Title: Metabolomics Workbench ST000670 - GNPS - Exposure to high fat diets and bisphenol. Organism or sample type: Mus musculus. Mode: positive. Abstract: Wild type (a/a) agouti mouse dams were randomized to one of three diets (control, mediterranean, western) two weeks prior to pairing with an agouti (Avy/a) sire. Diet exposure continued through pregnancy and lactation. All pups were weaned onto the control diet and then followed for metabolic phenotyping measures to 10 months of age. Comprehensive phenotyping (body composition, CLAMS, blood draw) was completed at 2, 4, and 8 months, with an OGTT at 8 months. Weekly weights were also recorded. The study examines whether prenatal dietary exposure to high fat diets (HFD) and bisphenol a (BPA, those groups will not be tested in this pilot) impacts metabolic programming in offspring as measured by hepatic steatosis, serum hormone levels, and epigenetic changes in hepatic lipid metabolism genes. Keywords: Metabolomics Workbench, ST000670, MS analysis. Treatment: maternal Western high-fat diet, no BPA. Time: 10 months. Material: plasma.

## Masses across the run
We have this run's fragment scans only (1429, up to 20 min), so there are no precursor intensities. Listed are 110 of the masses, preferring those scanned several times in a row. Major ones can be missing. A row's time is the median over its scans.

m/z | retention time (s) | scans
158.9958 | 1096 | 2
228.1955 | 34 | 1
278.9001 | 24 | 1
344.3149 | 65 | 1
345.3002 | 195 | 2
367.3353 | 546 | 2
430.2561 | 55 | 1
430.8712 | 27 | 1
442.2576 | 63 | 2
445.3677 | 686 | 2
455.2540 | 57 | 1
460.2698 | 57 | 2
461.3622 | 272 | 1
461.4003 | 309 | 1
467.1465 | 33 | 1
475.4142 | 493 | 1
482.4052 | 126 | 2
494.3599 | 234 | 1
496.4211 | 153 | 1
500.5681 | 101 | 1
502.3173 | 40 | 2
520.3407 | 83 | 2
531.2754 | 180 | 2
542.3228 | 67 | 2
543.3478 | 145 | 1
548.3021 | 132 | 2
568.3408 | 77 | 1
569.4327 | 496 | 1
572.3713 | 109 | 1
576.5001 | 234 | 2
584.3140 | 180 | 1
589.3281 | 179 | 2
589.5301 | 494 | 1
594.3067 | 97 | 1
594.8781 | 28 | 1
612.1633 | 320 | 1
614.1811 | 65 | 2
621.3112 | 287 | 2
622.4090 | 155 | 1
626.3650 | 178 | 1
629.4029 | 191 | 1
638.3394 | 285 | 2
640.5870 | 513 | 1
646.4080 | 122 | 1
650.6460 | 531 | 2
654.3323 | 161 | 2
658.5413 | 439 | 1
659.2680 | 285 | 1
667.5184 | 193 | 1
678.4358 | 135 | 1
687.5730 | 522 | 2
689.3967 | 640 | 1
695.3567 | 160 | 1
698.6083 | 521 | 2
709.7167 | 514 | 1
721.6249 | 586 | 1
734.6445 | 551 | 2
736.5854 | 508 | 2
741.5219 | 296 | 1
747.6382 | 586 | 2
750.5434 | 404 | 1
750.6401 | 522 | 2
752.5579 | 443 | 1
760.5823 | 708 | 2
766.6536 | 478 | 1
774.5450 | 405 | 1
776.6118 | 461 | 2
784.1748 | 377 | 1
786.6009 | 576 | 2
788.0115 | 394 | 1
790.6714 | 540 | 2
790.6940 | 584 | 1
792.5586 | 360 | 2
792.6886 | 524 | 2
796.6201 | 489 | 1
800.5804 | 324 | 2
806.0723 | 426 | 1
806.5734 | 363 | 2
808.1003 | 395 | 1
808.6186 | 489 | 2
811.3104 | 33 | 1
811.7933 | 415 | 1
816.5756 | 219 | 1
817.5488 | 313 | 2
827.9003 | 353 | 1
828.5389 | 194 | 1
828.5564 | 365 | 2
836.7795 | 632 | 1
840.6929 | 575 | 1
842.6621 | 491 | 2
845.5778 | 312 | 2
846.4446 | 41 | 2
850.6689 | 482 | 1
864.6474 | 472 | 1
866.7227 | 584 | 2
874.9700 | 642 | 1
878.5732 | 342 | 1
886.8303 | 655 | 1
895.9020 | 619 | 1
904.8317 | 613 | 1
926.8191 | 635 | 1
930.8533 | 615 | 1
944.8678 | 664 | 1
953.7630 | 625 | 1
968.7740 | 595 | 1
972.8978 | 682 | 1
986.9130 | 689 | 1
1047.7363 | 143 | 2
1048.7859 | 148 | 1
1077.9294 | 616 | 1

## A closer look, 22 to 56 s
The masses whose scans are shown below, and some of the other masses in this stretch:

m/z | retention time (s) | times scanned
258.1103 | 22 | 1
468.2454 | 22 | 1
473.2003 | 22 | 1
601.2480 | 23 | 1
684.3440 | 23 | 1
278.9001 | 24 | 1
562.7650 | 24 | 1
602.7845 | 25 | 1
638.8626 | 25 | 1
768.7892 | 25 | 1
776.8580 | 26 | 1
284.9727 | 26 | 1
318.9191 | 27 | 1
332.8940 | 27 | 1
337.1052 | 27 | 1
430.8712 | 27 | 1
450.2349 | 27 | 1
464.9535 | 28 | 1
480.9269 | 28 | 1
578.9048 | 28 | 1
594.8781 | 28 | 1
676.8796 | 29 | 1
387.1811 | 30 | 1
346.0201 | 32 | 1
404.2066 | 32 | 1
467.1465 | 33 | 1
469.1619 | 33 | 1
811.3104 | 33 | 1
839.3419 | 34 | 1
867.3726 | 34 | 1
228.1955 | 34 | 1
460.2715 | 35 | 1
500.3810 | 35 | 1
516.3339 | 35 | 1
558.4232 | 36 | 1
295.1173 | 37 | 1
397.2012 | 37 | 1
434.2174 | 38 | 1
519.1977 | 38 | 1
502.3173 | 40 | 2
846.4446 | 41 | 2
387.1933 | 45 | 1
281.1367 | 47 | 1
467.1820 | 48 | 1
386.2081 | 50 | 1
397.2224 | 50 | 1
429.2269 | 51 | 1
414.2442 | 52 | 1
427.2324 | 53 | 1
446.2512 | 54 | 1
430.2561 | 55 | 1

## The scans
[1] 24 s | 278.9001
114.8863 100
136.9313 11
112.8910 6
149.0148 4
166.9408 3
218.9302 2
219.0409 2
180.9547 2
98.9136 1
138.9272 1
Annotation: Reads as inorganic or metal-containing ion. Estimated probability 0.65.

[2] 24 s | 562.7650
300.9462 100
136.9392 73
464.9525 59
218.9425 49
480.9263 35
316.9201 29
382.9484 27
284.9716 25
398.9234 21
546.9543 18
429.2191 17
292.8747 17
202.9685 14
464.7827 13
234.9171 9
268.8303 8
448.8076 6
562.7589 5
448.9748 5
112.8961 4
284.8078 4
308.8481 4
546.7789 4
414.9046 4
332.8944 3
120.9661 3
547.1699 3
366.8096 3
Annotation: Reads as inorganic or metal-containing ion. Estimated probability 0.80.

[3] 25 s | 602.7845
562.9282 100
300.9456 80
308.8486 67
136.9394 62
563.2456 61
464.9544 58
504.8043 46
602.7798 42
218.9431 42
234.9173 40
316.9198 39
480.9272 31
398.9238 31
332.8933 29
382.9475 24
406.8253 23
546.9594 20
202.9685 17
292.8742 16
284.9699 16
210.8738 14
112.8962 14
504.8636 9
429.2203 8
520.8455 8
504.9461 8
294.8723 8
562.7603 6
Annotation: Reads as inorganic or metal-containing ion. Estimated probability 0.65.

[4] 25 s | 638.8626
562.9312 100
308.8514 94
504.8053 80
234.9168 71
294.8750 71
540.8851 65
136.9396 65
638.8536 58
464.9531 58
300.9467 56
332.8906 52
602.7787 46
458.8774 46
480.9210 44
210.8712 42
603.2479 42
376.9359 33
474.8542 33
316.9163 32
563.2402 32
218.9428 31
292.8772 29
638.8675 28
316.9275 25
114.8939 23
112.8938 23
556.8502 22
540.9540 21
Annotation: Reads as inorganic or metal-containing ion. Estimated probability 0.65.

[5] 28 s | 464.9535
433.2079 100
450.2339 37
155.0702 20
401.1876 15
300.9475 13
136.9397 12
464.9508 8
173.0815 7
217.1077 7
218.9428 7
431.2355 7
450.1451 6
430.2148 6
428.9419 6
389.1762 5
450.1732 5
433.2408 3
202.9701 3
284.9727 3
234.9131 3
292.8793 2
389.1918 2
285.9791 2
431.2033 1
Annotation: Reads as inorganic or metal-containing ion. A better scan would help confirm this. Estimated probability 0.69.

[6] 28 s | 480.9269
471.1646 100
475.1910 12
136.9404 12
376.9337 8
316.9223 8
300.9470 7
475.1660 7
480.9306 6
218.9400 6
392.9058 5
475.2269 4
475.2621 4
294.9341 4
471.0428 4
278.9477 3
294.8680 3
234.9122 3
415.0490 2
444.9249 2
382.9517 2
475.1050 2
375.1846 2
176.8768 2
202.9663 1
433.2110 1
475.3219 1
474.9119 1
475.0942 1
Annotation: Reads as inorganic or metal-containing ion. Estimated probability 0.80.

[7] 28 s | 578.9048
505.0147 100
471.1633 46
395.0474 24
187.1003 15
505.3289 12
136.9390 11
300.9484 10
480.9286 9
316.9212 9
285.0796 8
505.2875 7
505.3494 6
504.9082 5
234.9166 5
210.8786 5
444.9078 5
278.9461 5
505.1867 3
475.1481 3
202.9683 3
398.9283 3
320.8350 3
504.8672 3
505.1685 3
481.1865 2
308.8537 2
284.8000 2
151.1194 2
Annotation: Reads as inorganic or metal-containing ion. A better scan would help confirm this. Estimated probability 0.75.

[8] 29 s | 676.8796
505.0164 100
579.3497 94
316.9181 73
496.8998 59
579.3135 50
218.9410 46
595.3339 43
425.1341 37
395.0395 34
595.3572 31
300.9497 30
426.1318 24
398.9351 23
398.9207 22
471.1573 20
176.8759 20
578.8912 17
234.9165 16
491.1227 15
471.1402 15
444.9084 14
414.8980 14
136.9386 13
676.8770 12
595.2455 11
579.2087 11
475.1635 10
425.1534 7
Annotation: Reads as inorganic or metal-containing ion. A better scan would help confirm this. Estimated probability 0.58.

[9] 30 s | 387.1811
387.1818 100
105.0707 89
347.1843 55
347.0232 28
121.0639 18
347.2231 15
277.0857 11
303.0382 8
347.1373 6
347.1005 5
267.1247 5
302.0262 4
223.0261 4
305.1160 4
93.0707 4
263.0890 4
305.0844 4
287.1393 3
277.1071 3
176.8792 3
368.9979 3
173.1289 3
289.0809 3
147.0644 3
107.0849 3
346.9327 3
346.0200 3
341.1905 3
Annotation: Ion C22H27O6+, likely [M+H]+ of C22H26O6; structure open. Estimated probability 0.74.
Fragment ions:
  93.0707 = C7H9+
  105.0707 = C8H9+
  121.0639 = C8H9O+
  305.1160 = C20H17O3+
  387.1818 = C22H27O6+ precursor
Candidates for C22H26O6 [M+H]+, with the chance of each:
  43% Cc1ccc(C2OC3COC(c4ccc(C)cc4)OC3C(C(O)CO)O2)cc1
  6% Cc1ccc(C2OC3COC(c4ccccc4C)OC3C(C(O)CO)O2)cc1
  6% Cc1cccc(C2OC3COC(c4cccc(C)c4)OC3C(C(O)CO)O2)c1
  45% other

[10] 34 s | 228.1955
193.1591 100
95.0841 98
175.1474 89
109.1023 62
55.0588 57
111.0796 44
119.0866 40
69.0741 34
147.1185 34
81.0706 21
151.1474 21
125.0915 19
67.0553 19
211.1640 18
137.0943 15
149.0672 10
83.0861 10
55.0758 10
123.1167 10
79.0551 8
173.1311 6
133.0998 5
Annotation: Mass differences fit H2O + NH3 to 193.1591. By mass alone: 151.1474 C11H19+, 123.1167 C9H15+, 83.0861 C6H11+, 81.0706 C6H9+.

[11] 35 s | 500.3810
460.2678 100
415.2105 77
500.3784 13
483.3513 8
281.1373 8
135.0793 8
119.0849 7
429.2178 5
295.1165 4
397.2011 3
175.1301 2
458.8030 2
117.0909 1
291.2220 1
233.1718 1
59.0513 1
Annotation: Tentative composition C24H54NO9+. A better scan would help confirm this. Much of the strong signal is not assigned to this ion.

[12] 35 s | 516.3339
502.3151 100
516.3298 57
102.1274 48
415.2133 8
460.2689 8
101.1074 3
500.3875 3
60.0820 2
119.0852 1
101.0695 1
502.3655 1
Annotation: Ranked ion formulas (unconfirmed): C30H46NO6+ 0.34. By mass alone: 102.1274 C6H16N+.

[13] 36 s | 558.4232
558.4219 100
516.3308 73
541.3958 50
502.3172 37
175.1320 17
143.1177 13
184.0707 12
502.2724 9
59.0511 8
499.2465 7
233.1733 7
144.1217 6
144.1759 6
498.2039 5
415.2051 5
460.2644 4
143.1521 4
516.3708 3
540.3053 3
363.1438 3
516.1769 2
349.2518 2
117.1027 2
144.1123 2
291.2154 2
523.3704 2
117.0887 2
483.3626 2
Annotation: Tentative composition C27H60NO10+. A better scan would help confirm this.

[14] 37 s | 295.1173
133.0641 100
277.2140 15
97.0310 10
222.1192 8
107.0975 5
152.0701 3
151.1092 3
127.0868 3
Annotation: Tentative composition C15H19O6+. The call may need more than this one scan. Estimated probability 0.66.
Fragment ions:
  133.0641 = C9H9O+ (C6H10O5 lost)
Candidates for C15H18O6 [M+H]+, with the chance of each:
  18% COc1cc(O)c2c(c1)C1CC(O)C(O)CC1(C)OC2=O
  82% other

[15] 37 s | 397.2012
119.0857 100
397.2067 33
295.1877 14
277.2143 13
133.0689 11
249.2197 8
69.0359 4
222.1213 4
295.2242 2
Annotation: The ion is C24H29O5+. A better scan would help confirm this. Estimated probability 0.94.
Fragment ions:
  119.0857 = C9H11+
Candidates for C24H30O6 [M+H-H2O]+, with the chance of each:
  17% Dimethyldibenzylidene sorbitol, Cc1ccc(C2OC3COC(c4ccc(C)c(C)c4)OC3C(C(O)CO)O2)cc1C
  6% Cc1ccc(C)c(C2OC3COC(c4cc(C)ccc4C)OC3C(C(O)CO)O2)c1
  77% other

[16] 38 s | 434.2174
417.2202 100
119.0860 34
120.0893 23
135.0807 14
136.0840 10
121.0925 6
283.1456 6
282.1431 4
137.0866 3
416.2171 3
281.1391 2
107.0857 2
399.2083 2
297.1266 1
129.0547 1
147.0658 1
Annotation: Tentative composition C23H32NO7+. Much of the strong signal is not assigned to this ion.

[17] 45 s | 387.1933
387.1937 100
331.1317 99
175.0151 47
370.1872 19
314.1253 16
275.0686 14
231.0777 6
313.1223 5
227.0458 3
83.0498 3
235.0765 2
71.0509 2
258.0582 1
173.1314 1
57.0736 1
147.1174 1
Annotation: Ranked ion formulas (unconfirmed): C24H28NaO3+ 0.12. Mass differences fit C4H8 to 331.1317.

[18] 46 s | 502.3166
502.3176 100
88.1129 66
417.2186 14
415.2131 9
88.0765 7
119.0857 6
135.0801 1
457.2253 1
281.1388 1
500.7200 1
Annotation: By mass alone: 119.0857 C9H11+, 88.1129 C5H14N+, 88.0765 C4H10NO+.

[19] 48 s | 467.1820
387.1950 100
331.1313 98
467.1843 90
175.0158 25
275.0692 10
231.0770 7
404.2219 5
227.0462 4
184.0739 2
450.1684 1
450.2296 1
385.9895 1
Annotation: Ranked ion formulas (unconfirmed): C21H33NaO8P+ 0.20; C23H32O8P+ 0.12.

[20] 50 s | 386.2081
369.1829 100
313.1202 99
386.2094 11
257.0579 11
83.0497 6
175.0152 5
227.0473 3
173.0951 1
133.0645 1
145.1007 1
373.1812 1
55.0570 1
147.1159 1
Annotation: Tentative composition C19H33NO5P+. Estimated probability 0.57.
Fragment ions:
  83.0497 = C5H7O+
  175.0152 = C6H8O4P+
  257.0579 = C11H14O5P+ (C8H19N lost)
  313.1202 = C15H22O5P+ (C4H11N lost)
  369.1829 = C19H30O5P+ (NH3 lost)
  386.2094 = C19H33NO5P+ precursor

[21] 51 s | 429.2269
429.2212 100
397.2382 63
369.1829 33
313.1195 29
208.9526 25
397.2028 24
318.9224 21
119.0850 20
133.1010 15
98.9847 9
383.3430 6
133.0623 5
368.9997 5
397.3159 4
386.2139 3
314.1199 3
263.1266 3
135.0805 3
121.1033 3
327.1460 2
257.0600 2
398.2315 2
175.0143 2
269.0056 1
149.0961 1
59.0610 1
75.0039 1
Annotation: By mass alone: 133.1010 C10H13+, 119.0850 C9H11+.

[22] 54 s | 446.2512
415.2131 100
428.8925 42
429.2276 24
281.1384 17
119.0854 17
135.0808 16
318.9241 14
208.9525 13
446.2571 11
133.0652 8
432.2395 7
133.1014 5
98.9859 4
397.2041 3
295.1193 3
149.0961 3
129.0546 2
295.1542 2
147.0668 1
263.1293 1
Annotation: By mass alone: 135.0808 C9H11O+, 133.1014 C10H13+, 119.0854 C9H11+.

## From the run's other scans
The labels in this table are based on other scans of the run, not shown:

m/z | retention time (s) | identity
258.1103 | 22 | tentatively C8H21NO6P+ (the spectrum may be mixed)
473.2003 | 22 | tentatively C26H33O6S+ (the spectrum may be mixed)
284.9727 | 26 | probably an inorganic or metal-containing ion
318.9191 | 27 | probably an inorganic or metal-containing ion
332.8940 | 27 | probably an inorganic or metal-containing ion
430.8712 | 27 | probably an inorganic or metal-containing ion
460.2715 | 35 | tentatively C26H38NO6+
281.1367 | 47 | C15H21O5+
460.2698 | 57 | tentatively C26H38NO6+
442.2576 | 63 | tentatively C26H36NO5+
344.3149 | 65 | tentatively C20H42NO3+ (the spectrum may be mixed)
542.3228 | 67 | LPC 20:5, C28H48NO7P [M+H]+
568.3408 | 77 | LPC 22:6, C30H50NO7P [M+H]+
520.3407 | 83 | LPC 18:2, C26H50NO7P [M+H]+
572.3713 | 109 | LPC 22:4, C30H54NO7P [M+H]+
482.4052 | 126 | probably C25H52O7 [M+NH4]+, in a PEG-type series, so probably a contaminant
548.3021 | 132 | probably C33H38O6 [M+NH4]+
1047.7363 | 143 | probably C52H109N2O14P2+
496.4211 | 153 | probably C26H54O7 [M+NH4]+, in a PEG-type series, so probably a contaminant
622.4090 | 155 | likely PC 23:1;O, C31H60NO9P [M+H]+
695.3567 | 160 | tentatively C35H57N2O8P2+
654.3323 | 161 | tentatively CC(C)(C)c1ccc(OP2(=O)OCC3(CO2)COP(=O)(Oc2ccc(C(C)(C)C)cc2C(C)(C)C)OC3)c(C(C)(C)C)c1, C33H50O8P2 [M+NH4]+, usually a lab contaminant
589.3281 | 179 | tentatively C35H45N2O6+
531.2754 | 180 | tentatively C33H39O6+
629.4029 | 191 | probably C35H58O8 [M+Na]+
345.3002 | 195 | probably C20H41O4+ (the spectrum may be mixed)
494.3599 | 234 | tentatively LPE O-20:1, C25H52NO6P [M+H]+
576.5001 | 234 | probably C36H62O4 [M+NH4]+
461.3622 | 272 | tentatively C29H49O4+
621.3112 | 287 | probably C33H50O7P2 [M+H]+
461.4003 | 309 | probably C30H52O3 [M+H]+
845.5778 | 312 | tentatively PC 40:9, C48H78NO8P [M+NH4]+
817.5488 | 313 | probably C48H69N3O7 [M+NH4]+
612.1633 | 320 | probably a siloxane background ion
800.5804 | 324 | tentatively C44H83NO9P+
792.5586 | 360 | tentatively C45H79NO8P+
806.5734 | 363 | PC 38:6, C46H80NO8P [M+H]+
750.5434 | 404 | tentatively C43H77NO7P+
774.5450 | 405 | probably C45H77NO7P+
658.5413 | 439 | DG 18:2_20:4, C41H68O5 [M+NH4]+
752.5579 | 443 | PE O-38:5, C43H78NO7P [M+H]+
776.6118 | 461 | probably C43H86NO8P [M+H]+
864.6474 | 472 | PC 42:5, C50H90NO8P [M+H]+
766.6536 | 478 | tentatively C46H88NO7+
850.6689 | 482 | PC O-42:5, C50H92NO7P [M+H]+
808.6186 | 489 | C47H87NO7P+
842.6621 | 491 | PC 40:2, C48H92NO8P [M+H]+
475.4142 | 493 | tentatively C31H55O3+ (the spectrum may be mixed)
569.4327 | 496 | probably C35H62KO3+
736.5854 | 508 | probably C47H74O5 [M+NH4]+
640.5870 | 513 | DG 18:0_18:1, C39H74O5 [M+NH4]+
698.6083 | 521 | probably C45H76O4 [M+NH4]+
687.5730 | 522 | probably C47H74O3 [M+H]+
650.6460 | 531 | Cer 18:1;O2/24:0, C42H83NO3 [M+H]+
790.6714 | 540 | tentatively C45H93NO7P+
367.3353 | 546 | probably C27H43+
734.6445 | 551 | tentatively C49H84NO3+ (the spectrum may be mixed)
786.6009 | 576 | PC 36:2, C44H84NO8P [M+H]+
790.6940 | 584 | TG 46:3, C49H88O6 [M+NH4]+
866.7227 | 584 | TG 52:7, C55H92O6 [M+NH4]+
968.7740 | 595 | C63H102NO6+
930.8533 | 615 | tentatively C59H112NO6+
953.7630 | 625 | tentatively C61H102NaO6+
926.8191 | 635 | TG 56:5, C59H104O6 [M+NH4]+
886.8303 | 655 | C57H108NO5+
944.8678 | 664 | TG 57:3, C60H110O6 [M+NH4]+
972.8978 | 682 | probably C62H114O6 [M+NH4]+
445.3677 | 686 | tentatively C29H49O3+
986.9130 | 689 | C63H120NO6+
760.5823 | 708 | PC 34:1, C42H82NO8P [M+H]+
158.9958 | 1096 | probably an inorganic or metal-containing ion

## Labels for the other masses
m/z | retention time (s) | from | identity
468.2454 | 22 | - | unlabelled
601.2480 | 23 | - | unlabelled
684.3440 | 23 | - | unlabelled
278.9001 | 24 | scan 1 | probably an inorganic or metal-containing ion
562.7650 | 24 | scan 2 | probably an inorganic or metal-containing ion
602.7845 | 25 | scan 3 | probably an inorganic or metal-containing ion
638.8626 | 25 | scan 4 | probably an inorganic or metal-containing ion
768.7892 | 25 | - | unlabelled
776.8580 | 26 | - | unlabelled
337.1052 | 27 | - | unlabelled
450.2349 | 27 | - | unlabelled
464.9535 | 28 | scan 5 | probably an inorganic or metal-containing ion
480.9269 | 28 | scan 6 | probably an inorganic or metal-containing ion
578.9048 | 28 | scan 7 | probably an inorganic or metal-containing ion
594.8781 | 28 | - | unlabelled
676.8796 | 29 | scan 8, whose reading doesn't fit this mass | unlabelled
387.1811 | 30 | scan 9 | probably C22H26O6 [M+H]+
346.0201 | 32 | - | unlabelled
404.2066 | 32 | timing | probably [M+NH4]+ of the molecule that gives 387.1811 (C22H26O6)
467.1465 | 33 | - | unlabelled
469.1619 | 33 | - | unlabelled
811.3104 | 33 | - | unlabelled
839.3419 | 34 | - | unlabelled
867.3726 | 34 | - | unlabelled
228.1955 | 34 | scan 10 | unlabelled
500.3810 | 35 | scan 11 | tentatively C24H54NO9+ (the spectrum may be mixed)
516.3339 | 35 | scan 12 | unlabelled
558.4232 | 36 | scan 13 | tentatively C27H60NO10+
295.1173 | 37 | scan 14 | tentatively C15H19O6+
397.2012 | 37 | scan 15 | probably C24H29O5+
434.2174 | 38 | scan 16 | tentatively C23H32NO7+ (the spectrum may be mixed)
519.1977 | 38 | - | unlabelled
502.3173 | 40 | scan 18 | unlabelled
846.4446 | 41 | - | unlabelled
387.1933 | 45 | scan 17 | unlabelled
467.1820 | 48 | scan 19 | unlabelled
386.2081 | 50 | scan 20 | tentatively C19H33NO5P+
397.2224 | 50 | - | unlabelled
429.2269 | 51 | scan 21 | unlabelled
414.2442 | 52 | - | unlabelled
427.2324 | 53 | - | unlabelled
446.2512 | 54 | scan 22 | unlabelled
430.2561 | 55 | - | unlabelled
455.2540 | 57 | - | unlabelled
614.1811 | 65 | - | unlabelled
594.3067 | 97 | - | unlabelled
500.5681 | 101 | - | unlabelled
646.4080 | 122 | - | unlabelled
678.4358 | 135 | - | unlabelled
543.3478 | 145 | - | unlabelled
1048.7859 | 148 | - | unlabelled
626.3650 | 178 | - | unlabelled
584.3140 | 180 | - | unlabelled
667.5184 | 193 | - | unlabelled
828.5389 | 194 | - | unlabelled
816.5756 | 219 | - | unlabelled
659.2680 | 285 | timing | probably [M+K]+ of the molecule that gives 621.3112 (C33H50O7P2)
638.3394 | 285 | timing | probably [M+NH4]+ of the molecule that gives 621.3112 (C33H50O7P2)
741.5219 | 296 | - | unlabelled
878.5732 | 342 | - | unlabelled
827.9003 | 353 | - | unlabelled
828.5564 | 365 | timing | probably [M+Na]+ of the molecule that gives 806.5734 (PC 38:6)
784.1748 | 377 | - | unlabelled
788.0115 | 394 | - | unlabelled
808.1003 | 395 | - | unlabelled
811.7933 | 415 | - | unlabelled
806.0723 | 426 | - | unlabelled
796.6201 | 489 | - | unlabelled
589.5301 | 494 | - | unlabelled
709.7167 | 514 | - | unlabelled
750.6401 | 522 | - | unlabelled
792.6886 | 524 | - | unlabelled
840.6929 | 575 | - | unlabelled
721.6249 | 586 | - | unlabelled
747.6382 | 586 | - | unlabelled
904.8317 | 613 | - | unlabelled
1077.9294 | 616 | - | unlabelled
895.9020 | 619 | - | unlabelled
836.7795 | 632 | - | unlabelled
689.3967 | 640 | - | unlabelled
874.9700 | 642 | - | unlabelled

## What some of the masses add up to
- At 30 s, 2 masses probably come from one molecule, C22H26O6: 387.1811 [M+H]+ and 404.2066 [M+NH4]+.
- At 287 s, 3 masses probably come from one molecule, C33H50O7P2: 621.3112 [M+H]+, 638.3394 [M+NH4]+ and 659.2680 [M+K]+.
- At 363 s, 2 masses probably come from one molecule, PC 38:6 (C46H80NO8P): 806.5734 [M+H]+ and 828.5564 [M+Na]+.